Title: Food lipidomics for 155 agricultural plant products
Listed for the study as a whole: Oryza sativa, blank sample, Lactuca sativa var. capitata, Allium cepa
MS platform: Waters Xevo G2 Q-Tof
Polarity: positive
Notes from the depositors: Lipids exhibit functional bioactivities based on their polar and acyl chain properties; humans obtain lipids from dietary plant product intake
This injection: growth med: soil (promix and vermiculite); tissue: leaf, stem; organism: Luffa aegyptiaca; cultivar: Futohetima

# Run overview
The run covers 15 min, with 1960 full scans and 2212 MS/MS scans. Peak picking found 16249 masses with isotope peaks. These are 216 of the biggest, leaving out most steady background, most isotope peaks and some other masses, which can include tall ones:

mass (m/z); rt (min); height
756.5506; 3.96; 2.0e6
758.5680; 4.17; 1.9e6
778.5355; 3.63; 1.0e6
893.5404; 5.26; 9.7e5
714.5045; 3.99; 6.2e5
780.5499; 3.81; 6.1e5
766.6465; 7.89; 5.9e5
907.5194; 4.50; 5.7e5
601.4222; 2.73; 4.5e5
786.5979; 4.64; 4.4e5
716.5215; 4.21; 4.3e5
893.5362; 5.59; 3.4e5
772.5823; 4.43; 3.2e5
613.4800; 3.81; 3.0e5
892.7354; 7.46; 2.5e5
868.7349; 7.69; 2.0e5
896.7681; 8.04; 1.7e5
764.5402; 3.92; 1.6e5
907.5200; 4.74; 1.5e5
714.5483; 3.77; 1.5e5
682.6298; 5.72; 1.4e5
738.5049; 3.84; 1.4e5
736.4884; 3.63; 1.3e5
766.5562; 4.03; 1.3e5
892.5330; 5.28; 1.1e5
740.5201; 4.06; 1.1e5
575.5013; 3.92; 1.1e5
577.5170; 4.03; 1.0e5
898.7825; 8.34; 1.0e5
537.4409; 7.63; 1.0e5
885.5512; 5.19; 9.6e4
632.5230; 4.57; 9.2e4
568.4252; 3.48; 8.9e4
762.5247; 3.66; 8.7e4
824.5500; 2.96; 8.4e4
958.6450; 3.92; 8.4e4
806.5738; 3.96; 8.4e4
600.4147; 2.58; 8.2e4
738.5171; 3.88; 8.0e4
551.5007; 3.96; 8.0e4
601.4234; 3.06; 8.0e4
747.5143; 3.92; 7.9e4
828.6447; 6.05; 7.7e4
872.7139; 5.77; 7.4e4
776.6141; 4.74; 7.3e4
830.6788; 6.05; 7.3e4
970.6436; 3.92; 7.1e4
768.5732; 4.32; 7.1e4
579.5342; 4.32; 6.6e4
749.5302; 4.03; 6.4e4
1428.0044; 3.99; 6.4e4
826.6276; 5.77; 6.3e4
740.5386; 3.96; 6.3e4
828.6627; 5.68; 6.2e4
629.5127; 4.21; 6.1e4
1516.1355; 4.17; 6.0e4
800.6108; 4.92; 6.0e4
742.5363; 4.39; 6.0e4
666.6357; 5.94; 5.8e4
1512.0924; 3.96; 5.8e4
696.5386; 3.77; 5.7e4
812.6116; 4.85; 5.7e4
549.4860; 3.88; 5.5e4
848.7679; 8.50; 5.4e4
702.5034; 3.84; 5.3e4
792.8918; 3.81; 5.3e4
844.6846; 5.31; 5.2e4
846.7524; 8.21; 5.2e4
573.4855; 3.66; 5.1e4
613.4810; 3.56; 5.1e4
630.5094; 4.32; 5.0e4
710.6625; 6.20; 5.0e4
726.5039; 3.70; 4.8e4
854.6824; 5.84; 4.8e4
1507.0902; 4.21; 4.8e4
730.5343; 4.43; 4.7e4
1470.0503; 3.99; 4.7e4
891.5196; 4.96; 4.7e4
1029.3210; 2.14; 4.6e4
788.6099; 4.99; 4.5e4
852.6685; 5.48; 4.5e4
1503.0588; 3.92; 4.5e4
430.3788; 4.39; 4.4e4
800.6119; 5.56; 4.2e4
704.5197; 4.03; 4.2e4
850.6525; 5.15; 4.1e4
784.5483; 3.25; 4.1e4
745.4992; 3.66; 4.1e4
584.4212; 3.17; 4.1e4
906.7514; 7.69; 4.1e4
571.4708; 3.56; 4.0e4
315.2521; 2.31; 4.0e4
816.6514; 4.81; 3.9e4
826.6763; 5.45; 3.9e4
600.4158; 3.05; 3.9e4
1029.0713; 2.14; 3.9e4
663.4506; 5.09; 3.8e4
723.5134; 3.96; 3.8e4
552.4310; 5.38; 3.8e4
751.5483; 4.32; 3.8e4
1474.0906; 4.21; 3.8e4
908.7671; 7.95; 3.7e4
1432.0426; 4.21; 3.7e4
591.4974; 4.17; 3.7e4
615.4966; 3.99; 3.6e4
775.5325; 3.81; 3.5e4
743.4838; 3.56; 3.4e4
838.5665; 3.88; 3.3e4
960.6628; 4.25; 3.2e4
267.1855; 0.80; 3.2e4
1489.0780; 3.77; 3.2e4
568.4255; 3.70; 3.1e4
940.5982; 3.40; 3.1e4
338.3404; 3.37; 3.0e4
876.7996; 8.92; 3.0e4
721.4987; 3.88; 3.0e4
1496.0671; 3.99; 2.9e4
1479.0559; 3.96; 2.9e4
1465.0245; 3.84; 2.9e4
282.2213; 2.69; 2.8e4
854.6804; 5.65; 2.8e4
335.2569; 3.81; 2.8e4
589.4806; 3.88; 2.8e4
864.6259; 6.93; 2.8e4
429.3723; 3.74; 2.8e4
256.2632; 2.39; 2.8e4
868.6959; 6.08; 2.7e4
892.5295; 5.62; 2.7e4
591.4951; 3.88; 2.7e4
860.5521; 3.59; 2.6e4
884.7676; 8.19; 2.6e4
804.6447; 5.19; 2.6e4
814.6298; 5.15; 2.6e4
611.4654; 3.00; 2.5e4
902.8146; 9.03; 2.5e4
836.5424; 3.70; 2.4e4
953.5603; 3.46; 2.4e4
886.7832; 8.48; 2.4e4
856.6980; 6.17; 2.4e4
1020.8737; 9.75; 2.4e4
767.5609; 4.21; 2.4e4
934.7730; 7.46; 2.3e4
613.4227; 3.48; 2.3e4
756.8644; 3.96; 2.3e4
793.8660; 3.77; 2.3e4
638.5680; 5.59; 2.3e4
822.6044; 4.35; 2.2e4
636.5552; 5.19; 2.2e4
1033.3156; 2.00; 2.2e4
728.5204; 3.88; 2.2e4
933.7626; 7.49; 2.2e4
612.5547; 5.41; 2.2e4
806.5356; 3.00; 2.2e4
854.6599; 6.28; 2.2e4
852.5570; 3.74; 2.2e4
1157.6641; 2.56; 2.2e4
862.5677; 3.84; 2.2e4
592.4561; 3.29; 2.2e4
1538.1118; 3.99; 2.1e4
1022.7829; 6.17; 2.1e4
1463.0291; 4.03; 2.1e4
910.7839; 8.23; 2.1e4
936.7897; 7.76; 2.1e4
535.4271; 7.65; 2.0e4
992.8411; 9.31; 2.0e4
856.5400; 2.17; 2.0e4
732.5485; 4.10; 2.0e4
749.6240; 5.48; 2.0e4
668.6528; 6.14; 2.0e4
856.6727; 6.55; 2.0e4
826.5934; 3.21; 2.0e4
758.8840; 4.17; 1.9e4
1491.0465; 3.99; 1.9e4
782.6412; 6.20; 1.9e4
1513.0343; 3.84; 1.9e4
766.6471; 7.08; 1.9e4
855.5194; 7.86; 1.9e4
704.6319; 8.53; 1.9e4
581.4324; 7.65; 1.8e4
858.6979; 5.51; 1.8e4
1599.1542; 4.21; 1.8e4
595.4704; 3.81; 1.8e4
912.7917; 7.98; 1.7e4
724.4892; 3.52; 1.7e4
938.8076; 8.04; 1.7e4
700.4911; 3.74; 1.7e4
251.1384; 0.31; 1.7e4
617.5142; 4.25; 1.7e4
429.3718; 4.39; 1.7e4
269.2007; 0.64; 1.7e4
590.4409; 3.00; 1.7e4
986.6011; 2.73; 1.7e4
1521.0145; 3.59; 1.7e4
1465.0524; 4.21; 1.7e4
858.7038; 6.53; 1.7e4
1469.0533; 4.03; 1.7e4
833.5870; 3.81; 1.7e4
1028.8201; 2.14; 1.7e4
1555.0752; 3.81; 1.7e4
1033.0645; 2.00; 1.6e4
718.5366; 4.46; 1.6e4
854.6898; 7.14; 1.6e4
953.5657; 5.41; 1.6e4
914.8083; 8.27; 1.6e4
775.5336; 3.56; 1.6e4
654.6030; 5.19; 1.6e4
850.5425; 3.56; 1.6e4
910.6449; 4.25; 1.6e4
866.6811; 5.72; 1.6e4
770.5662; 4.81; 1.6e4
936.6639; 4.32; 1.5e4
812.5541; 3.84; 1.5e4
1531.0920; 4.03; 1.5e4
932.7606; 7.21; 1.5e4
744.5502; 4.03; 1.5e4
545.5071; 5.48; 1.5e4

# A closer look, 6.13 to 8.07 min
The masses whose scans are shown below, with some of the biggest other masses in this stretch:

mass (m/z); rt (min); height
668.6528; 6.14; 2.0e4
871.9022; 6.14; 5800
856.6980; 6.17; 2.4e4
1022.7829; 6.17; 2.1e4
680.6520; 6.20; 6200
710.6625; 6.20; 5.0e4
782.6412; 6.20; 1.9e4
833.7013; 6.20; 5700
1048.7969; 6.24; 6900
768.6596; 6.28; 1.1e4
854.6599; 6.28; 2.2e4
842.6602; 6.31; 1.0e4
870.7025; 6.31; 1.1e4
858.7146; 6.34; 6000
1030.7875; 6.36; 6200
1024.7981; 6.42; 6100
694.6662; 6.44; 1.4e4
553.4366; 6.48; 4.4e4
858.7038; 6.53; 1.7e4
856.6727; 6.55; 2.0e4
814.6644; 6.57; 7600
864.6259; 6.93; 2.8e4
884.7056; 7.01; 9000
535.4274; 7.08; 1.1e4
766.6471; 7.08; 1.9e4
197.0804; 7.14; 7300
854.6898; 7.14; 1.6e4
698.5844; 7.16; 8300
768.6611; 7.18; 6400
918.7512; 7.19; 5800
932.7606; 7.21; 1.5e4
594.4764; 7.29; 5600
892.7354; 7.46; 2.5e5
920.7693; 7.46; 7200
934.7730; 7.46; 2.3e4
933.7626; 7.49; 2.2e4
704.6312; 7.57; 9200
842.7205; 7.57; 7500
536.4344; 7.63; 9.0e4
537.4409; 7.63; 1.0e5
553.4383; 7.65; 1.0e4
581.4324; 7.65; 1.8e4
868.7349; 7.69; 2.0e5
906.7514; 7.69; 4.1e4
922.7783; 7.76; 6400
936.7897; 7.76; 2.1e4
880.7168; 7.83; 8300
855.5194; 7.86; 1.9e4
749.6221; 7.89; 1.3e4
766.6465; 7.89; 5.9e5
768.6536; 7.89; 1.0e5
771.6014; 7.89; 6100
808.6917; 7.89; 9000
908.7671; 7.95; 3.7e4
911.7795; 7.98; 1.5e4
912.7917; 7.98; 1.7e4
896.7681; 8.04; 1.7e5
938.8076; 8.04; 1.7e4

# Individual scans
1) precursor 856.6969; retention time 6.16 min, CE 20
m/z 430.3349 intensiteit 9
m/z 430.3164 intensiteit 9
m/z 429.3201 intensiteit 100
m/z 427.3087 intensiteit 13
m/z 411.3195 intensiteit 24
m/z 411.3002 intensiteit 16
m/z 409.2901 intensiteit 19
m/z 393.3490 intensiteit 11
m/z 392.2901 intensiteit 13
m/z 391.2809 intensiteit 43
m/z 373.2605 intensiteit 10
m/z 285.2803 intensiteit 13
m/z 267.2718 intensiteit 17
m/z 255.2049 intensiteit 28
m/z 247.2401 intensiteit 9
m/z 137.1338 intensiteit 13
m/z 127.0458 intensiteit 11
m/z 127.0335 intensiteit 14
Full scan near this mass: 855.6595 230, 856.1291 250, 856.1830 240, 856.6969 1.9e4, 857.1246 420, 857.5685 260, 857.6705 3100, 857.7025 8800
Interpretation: [M+NH4]+ of C53H90O7; a weak lead is CCCCCC=CCC=CCCCCCCCC(=O)OCC1OC(OC2CCC3(C)C(=CCC4C3CCC3(C)C(C(C)CCC(CC)C(C)C)CCC43)C2)C(O)C(O)C1O or something close to it. This scan alone may not settle the call. Confidence 0.57.
Peak formulas, by exact mass:
  430.3164 C23H44NO6+
  429.3201 C24H45O6+
  427.3087 C27H41NO3+•
  411.3002 C23H41NO5+•
  409.2901 C31H37+
  392.2901 C24H40O4+•
  285.2803 C18H37O2+

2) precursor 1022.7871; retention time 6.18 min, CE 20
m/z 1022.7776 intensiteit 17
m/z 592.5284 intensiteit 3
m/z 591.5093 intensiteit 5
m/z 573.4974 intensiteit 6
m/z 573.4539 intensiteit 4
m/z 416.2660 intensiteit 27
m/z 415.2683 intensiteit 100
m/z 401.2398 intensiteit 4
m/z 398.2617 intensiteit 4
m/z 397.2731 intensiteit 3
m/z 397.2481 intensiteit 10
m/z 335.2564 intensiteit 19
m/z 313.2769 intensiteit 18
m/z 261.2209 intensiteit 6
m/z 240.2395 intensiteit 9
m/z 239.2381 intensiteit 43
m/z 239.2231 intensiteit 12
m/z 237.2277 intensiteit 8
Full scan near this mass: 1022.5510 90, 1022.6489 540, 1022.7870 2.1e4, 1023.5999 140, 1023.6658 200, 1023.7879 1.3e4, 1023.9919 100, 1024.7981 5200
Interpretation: The ion is C59H108NO12+. Confidence 0.98. Likely class: Organooxygen compounds.
Peak formulas, by exact mass:
  1022.7776 C59H108NO12+ precursor
  416.2660 C21H38NO7+
  415.2683 C22H39O7+
  397.2481 C21H35NO6+•
  335.2564 C21H35O3+
  313.2769 C22H35N+•
  261.2209 C18H29O+
  239.2381 C16H31O+

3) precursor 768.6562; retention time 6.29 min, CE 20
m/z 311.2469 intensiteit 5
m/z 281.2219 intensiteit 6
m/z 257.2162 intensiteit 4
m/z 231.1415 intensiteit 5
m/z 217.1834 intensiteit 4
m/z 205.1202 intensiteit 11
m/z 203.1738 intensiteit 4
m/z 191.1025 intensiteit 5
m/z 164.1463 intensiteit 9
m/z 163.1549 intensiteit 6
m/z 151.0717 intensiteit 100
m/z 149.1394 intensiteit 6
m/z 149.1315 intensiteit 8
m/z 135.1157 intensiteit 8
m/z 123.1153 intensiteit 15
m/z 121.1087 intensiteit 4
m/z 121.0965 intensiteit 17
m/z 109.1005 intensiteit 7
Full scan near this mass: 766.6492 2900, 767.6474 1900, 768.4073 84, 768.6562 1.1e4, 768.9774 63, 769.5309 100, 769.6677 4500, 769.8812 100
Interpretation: Small ions: 163.1549 C6H19N4O+, 149.1394 C5H17N4O+, 109.1005 C8H13+.

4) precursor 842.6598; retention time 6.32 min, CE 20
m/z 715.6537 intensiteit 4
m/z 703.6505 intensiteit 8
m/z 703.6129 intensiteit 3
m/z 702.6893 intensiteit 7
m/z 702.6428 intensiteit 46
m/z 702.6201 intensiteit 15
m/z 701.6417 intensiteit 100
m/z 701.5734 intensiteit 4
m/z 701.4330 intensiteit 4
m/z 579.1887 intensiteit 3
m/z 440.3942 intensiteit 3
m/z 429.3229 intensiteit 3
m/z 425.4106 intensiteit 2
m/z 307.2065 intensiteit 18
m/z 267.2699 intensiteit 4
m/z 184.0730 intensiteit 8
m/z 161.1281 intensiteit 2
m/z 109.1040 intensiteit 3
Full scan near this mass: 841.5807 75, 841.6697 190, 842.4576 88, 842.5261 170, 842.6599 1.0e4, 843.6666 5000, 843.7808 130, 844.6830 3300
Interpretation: The ion is C48H93NO8P+. Confidence 0.99. Likely class: Glycerophospholipids.
Peak formulas, by exact mass:
  701.6417 C46H85O4+
  307.2065 C22H27O+
  267.2699 C18H35O+
  184.0730 C5H15NO4P+

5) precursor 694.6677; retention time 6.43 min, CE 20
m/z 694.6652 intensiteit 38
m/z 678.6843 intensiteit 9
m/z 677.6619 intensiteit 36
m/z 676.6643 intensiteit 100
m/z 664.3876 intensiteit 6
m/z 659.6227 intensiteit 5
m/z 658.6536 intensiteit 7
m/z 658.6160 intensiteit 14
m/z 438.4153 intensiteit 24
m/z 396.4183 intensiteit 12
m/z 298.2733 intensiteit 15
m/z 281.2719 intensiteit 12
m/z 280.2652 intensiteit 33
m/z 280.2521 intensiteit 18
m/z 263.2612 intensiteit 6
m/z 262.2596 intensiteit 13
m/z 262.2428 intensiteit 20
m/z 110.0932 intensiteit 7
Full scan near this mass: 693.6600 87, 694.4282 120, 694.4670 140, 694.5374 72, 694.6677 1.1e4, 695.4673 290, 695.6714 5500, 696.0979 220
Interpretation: Likely formula C44H87NO4 ([M+H]+, ion C44H88NO4+). Confidence 0.82. Likely class: Sphingolipids.
Peak formulas, by exact mass:
  694.6652 C44H88NO4+ precursor
  676.6643 C44H86NO3+ (loss of H2O)
  658.6536 C44H84NO2+ (loss of 2 H2O)
  396.4183 C26H54NO+
  298.2733 C18H36NO2+
  280.2652 C18H34NO+

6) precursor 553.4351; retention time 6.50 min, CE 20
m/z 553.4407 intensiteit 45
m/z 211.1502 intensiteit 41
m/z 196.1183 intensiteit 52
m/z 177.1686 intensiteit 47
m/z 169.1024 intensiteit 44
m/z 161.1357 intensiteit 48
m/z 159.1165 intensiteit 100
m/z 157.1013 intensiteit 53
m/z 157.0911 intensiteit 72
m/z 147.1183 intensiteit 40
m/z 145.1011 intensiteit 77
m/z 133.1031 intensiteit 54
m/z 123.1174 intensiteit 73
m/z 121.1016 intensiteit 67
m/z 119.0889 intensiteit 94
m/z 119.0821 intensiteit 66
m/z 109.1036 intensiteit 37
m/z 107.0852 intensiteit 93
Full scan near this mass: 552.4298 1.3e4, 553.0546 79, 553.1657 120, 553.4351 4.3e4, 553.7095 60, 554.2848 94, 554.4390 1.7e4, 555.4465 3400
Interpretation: Best ion formula, uncertain: C40H57O+. This scan alone may not settle the call. Much of the strong signal is not assigned to this ion.

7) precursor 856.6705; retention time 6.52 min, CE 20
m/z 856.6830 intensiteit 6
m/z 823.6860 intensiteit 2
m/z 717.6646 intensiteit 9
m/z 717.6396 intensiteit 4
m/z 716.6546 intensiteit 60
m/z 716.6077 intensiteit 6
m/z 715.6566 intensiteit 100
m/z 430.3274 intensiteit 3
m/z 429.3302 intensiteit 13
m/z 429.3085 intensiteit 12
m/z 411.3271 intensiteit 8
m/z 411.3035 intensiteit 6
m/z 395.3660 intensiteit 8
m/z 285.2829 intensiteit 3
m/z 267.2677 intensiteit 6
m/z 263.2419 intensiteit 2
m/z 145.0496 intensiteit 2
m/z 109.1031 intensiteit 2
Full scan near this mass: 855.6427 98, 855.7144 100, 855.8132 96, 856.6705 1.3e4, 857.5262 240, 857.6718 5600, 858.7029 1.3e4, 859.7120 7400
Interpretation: A weak lead: PE 44:2, C49H94NO8P, [M+H]+. This scan alone may not settle the call. Confidence 0.67.
Peak formulas, by exact mass:
  856.6830 C49H95NO8P+ precursor
  716.6546 C46H86NO4+
  715.6566 C47H87O4+
  411.3271 C28H43O2+
  395.3660 C29H47+
  267.2677 C18H35O+

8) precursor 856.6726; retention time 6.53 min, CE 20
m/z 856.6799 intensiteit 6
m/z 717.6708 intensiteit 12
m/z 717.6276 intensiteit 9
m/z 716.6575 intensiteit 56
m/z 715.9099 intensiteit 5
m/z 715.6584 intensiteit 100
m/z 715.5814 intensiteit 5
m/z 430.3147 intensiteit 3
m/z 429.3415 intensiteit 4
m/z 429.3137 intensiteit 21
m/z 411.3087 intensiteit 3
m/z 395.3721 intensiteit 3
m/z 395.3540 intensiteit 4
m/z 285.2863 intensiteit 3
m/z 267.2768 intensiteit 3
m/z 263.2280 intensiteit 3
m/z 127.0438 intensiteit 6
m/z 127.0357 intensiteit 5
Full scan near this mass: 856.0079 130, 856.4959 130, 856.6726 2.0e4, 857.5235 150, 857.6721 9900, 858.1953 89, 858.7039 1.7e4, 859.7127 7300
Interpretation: Level 3: PE 44:2 | C49H94NO8P | [M+H]+. Only the total of carbons and double bonds is known.
Peak formulas, by exact mass:
  856.6799 C49H95NO8P+ precursor
  716.6575 C46H86NO4+
  715.6584 C47H87O4+

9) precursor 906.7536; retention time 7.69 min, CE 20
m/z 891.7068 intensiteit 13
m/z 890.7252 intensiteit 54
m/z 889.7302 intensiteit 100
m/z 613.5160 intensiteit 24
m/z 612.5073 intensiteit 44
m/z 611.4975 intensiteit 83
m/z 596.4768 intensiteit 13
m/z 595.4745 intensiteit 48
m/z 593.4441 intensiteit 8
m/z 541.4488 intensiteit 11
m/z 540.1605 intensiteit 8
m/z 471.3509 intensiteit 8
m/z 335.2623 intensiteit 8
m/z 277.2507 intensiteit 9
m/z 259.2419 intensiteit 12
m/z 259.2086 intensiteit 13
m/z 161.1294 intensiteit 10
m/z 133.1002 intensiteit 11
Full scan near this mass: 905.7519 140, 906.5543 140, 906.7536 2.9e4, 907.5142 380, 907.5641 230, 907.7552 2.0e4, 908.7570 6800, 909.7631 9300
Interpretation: Best ion formula, uncertain: C58H100NO6+. Confidence 0.82.
Peak formulas, by exact mass:
  890.7252 C57H96NO6+ (loss of CH4)
  889.7302 C58H97O6+ (loss of NH3)
  613.5160 C40H69O4+
  595.4745 C39H63O4+
  259.2419 C19H31+

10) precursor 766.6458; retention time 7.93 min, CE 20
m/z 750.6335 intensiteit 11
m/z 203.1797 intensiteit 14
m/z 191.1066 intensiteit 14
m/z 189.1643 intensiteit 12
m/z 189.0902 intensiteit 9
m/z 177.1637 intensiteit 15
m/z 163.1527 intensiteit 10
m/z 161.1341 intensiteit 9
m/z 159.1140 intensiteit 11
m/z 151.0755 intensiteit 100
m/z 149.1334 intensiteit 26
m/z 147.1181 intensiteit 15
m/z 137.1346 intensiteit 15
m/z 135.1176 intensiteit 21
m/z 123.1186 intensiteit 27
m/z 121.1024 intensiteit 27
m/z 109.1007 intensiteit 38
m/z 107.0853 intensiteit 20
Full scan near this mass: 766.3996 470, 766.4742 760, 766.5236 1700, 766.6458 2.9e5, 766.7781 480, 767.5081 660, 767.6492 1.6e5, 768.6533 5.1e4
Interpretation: Likely formula C53H80O2 ([M+NH4]+, ion C53H84NO2+). Confidence 0.84.
Possible structures for C53H80O2 [M+NH4]+ (probability):
  Plastoquinone, CC(C)=CCCC(C)=CCCC(C)=CCCC(C)=CCCC(C)=CCCC(C)=CCCC(C)=CCCC(C)=CCCC(C)=CCC1=CC(=O)C(C)=C(C)C1=O: 0.46
  CC(C)=CCCC(C)=CCCC(C)=CCCC(C)=CCCC(C)=CCCC=C(C)CCC(C)=CCCC(C)=CCCC(C)=CCC1=CC(=O)C(C)=C(C)C1=O: 0.04
  not listed: 0.50
Peak formulas, by exact mass:
  750.6335 C53H82O2+•
  203.1797 C15H23+
  191.1066 C12H15O2+
  189.1643 C14H21+
  189.0902 C12H13O2+
  177.1637 C13H21+
  151.0755 C9H11O2+
  149.1334 C11H17+
  135.1176 C10H15+
  109.1007 C8H13+
  107.0853 C8H11+

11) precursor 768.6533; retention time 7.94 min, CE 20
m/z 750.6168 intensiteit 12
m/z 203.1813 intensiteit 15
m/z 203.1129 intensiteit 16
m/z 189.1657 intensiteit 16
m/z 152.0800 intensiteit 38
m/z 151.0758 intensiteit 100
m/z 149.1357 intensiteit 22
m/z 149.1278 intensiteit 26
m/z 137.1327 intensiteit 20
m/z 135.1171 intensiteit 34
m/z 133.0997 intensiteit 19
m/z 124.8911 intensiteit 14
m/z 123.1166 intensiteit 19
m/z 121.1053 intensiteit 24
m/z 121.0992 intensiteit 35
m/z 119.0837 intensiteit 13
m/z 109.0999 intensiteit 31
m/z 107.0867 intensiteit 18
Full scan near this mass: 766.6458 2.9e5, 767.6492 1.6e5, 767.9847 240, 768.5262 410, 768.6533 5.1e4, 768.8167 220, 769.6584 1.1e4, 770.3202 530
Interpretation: Best ion formula, uncertain: C53H84NO2+. What was isolated is the M+2 isotope of that ion.

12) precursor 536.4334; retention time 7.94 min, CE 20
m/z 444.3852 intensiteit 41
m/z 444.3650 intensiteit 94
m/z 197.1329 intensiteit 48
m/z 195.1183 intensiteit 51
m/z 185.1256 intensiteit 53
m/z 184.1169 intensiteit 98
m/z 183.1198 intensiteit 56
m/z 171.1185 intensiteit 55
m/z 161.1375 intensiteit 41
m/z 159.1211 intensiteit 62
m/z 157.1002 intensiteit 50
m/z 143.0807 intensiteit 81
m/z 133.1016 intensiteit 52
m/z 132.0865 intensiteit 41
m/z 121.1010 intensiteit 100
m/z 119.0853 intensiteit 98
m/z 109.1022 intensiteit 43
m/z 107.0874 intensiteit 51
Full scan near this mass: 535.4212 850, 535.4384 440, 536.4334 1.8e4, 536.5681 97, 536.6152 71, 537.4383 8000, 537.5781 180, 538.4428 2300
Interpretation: Small ions: 143.0807 C6H11N2O2+, 133.1016 C10H13+, 119.0853 C9H11+.

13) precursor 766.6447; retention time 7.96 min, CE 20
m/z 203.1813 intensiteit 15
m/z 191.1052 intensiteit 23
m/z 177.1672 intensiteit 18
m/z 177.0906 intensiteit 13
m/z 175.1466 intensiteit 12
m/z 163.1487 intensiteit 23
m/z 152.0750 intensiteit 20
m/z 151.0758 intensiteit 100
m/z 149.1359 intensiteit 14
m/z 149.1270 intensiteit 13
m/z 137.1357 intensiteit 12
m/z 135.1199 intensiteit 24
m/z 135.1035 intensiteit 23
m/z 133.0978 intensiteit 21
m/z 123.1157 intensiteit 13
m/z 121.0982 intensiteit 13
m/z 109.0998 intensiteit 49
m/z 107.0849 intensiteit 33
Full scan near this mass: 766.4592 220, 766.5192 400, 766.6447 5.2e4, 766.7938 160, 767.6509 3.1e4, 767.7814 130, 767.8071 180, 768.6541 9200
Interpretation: Small ions: 163.1487 C12H19+, 107.0849 C8H11+.

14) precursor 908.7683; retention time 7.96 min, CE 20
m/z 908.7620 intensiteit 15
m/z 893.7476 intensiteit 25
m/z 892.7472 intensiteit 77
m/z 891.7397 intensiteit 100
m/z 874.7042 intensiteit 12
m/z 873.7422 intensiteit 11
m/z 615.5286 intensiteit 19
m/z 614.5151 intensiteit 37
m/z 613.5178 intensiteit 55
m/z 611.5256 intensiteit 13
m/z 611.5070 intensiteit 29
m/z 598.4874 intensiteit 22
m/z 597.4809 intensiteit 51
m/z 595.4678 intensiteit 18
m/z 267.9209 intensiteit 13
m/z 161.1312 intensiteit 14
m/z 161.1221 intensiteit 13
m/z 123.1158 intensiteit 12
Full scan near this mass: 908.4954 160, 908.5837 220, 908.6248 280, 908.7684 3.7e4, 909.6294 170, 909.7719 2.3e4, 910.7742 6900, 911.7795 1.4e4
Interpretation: The ion is C58H102NO6+. Confidence 0.96. Likely class: Glycerolipids.
Peak formulas, by exact mass:
  908.7620 C58H102NO6+ precursor
  892.7472 C58H100O6+•
  891.7397 C58H99O6+ (loss of NH3)
  614.5151 C39H68NO4+
  613.5178 C40H69O4+
  611.5256 C37H71O6+
  611.5070 C40H67O4+

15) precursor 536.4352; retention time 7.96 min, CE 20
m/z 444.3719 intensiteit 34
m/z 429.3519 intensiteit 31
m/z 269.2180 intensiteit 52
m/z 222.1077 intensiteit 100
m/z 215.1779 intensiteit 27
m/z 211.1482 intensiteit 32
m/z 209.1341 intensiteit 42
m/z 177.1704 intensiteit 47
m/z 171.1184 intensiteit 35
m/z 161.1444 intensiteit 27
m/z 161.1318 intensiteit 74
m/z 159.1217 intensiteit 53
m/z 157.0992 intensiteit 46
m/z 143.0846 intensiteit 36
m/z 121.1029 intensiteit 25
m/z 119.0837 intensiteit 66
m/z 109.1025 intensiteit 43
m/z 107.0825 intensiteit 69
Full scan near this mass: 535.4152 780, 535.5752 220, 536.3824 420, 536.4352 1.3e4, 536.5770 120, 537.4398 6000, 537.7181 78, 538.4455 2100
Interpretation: Small ions: 161.1318 C12H17+.

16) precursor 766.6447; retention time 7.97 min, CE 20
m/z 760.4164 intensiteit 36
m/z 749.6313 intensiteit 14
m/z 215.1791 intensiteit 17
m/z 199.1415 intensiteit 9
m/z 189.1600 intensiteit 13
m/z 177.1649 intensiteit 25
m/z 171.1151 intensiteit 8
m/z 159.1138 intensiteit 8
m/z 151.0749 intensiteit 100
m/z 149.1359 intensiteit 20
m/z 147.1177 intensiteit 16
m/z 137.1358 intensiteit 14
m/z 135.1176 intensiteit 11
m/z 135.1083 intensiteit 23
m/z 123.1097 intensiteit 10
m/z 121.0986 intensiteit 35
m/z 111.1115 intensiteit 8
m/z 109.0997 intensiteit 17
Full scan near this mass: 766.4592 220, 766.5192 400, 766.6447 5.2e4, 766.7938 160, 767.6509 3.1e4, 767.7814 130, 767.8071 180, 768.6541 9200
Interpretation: Small ions: 147.1177 C11H15+, 135.1176 C10H15+.

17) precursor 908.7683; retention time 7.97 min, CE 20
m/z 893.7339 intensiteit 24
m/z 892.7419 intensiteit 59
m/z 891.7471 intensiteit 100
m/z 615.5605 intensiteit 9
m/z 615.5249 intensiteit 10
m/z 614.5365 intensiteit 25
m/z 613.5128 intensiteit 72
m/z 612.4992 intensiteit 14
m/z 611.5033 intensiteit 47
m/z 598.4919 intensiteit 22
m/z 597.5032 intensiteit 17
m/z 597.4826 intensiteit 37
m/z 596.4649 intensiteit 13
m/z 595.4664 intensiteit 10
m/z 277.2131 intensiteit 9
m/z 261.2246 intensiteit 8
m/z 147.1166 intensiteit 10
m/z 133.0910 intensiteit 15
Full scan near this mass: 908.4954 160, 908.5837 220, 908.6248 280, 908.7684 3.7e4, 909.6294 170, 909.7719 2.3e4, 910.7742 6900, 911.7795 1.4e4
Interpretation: The ion is C58H102NO6+. This scan alone may not settle the call. Confidence 0.94.
Peak formulas, by exact mass:
  892.7419 C57H98NO6+ (loss of CH4)
  891.7471 C58H99O6+ (loss of NH3)
  614.5365 C36H72NO6+
  612.4992 C39H66NO4+
  611.5033 C40H67O4+
  596.4649 C38H62NO4+
  147.1166 C11H15+

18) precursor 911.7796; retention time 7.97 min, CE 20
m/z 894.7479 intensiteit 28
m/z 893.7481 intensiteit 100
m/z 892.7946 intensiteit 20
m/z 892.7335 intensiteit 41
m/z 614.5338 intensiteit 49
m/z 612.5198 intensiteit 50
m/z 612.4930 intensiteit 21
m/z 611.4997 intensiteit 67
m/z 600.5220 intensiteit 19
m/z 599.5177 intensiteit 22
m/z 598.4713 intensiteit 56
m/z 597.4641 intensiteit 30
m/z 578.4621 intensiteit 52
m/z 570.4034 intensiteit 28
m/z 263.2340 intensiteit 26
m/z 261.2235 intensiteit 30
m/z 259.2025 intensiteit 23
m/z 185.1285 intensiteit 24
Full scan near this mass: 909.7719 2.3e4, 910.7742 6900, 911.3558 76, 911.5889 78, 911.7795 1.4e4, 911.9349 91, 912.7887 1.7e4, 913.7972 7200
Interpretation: Best ion formula, uncertain: C57H103N2O6+. This ion alone may not settle the call. Confidence 0.80.
Peak formulas, by exact mass:
  893.7481 C57H99NO6+•
  614.5338 C36H72NO6+
  612.5198 C36H70NO6+
  600.5220 C35H70NO6+
  599.5177 C38H67N2O3+
  598.4713 C37H62N2O4+•
  597.4641 C37H61N2O4+
  578.4621 C34H62N2O5+•
  570.4034 C34H54N2O5+•
  263.2340 C13H31N2O3+
  259.2025 C13H27N2O3+
  185.1285 C9H17N2O2+

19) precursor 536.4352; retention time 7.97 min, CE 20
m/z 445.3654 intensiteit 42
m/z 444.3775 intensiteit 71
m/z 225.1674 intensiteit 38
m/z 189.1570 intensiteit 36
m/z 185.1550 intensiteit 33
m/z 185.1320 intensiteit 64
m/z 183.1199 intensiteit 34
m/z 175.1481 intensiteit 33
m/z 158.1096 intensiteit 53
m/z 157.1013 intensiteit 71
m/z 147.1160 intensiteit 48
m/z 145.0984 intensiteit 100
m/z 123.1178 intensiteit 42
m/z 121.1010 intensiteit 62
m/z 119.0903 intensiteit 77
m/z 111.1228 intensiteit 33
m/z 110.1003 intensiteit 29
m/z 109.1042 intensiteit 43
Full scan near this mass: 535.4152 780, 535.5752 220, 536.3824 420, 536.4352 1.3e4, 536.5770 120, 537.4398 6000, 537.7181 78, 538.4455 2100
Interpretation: Small ions: 157.1013 C12H13+, 147.1160 C11H15+, 123.1178 C9H15+.

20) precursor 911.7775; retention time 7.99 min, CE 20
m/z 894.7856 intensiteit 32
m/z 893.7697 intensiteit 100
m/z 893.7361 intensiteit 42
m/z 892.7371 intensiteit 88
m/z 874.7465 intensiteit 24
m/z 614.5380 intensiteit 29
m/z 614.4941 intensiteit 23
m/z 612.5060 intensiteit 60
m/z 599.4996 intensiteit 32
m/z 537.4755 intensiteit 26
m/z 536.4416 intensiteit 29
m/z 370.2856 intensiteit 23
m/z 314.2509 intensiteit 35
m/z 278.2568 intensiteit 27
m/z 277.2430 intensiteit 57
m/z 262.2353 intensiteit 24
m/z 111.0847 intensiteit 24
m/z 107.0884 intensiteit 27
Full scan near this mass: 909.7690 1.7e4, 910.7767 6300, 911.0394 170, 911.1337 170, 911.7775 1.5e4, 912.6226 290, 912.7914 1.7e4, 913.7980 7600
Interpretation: The ion is C57H103N2O6+. This ion alone may not settle the call.

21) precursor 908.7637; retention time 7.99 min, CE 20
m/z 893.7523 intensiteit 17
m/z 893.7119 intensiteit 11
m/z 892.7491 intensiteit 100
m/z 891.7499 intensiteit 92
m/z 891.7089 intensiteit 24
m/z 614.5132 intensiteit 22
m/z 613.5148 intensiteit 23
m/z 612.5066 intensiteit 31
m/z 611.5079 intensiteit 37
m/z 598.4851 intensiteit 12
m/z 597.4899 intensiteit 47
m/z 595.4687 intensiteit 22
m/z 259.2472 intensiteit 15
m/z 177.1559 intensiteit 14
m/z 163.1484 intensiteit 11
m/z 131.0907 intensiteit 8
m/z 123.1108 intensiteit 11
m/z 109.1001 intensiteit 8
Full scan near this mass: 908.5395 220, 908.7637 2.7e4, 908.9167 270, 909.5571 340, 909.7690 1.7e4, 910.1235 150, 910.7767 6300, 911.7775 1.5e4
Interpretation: The ion is C58H102NO6+. This scan alone may not settle the call.

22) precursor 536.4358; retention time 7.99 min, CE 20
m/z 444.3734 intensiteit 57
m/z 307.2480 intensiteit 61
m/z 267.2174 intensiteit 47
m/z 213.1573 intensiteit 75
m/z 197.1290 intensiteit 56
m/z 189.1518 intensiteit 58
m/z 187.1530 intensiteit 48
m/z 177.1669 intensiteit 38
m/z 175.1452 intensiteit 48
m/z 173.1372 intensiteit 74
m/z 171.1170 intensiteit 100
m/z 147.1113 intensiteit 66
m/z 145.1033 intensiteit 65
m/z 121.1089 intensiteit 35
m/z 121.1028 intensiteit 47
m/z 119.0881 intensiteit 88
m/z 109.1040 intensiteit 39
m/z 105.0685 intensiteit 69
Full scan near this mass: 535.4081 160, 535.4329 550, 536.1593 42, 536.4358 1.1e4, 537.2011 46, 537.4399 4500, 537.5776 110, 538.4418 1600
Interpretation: Small ions: 171.1170 C13H15+.

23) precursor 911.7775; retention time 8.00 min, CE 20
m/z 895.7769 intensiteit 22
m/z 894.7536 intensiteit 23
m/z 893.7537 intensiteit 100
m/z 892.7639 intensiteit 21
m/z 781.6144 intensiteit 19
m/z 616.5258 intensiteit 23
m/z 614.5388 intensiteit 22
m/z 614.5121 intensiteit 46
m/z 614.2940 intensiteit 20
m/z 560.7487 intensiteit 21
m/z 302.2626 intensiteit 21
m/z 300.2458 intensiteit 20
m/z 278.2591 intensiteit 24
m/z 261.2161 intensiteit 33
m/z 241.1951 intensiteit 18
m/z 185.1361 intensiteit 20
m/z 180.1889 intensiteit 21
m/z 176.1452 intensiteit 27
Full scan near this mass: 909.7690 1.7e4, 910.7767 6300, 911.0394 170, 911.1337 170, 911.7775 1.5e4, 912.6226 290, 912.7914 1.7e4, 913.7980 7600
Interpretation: The ion is C57H103N2O6+. This ion alone may not settle the call.

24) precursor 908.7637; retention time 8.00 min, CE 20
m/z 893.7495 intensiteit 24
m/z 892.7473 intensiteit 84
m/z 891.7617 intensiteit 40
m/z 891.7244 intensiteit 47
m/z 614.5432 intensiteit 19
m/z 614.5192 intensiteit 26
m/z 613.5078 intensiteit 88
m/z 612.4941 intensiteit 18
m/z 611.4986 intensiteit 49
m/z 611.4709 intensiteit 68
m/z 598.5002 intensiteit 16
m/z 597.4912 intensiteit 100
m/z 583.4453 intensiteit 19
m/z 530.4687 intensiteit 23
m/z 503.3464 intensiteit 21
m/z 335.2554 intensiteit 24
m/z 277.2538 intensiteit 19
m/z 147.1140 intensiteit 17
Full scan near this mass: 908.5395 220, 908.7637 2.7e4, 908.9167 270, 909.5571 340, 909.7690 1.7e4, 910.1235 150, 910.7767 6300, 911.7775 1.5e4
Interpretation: The ion is C58H102NO6+. This scan alone may not settle the call.

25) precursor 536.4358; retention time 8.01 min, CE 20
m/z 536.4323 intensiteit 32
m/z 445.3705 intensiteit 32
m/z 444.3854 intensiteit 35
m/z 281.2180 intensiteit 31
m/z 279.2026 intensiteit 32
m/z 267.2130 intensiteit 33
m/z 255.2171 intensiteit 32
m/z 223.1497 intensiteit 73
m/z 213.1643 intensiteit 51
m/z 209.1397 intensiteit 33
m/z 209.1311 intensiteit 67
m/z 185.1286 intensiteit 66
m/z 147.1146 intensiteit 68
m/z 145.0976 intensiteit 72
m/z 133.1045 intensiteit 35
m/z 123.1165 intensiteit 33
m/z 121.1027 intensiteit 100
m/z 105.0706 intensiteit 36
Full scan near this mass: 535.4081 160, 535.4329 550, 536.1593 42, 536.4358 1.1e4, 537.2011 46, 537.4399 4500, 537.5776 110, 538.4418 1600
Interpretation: Small ions: 123.1165 C9H15+, 105.0706 C8H9+.

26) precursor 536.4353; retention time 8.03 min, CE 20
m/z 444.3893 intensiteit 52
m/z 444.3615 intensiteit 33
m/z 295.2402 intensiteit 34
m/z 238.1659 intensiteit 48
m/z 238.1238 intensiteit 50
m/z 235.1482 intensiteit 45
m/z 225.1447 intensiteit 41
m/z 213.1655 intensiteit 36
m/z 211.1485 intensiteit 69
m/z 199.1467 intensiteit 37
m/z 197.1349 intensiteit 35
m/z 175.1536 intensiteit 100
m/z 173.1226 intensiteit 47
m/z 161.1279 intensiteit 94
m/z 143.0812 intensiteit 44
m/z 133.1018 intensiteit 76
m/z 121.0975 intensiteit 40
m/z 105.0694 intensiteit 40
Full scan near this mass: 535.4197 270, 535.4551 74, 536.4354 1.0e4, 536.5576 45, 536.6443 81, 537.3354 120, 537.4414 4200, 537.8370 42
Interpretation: Small ions: 143.0812 C6H11N2O2+, 133.1018 C10H13+, 105.0694 C8H9+.

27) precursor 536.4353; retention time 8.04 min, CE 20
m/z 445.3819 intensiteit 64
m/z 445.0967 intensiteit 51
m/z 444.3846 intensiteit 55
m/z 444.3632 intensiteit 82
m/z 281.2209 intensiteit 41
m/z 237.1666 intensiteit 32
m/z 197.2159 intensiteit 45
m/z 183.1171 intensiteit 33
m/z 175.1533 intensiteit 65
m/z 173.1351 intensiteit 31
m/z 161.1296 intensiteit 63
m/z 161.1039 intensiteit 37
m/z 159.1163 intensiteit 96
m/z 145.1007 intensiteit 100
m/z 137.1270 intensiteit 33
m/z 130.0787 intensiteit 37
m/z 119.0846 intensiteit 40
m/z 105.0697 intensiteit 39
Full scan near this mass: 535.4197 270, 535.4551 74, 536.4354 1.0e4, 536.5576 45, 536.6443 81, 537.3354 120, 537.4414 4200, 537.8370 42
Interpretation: Small ions: 159.1163 C12H15+, 145.1007 C11H13+, 119.0846 C9H11+, 105.0697 C8H9+.

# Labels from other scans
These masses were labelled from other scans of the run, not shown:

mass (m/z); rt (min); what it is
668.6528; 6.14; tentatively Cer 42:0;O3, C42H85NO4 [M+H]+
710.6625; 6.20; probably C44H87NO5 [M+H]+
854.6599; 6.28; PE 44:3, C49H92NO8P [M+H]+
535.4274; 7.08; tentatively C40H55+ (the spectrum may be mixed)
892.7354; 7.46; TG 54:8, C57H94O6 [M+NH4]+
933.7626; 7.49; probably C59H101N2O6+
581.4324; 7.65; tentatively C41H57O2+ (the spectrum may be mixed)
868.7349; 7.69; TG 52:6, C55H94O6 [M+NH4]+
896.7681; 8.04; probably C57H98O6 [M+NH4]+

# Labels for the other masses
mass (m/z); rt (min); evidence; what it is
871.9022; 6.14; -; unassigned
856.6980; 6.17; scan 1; tentatively CCCCCC=CCC=CCCCCCCCC(=O)OCC1OC(OC2CCC3(C)C(=CCC4C3CCC3(C)C(C(C)CCC(CC)C(C)C)CCC43)C2)C(O)C(O)C1O or an isomer, C53H90O7 [M+NH4]+
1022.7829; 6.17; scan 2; C59H108NO12+
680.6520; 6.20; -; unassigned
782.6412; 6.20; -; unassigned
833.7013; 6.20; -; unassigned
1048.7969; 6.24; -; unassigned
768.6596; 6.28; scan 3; unassigned
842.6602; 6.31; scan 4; C48H93NO8P+
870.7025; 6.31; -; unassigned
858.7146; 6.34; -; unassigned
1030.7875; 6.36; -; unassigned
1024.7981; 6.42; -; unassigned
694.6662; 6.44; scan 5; probably C44H87NO4 [M+H]+
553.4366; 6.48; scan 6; tentatively C40H57O+ (the spectrum may be mixed)
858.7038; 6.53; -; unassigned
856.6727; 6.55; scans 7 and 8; PE 44:2, C49H94NO8P [M+H]+
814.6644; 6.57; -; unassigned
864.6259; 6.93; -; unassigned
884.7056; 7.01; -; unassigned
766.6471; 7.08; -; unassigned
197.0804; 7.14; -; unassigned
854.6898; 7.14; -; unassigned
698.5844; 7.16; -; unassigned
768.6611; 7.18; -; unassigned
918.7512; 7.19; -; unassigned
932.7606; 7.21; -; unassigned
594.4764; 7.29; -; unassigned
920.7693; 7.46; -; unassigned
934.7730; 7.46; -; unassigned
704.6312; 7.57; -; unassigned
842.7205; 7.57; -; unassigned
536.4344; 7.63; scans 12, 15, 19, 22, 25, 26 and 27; unassigned
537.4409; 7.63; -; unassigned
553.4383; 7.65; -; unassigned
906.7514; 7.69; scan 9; tentatively C58H100NO6+
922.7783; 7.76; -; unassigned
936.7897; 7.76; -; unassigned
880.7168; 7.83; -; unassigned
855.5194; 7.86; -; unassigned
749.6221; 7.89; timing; probably [M+H]+ of the molecule that gives 766.6465 (C53H80O2)
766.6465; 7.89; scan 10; probably C53H80O2 [M+NH4]+
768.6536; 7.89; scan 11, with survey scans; probably an isotope peak of 766.6465
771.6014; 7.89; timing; probably [M+Na]+ of the molecule that gives 766.6465 (C53H80O2)
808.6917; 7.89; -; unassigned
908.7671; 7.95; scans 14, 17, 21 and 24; C58H102NO6+
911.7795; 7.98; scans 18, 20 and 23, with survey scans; probably an isotope peak of 908.7671, and not the ion that its scan alone suggests
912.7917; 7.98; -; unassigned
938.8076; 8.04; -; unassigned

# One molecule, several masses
- At 7.89 min, 3 masses probably come from one molecule, C53H80O2: 766.6465 [M+NH4]+, 749.6221 [M+H]+ and 771.6014 [M+Na]+.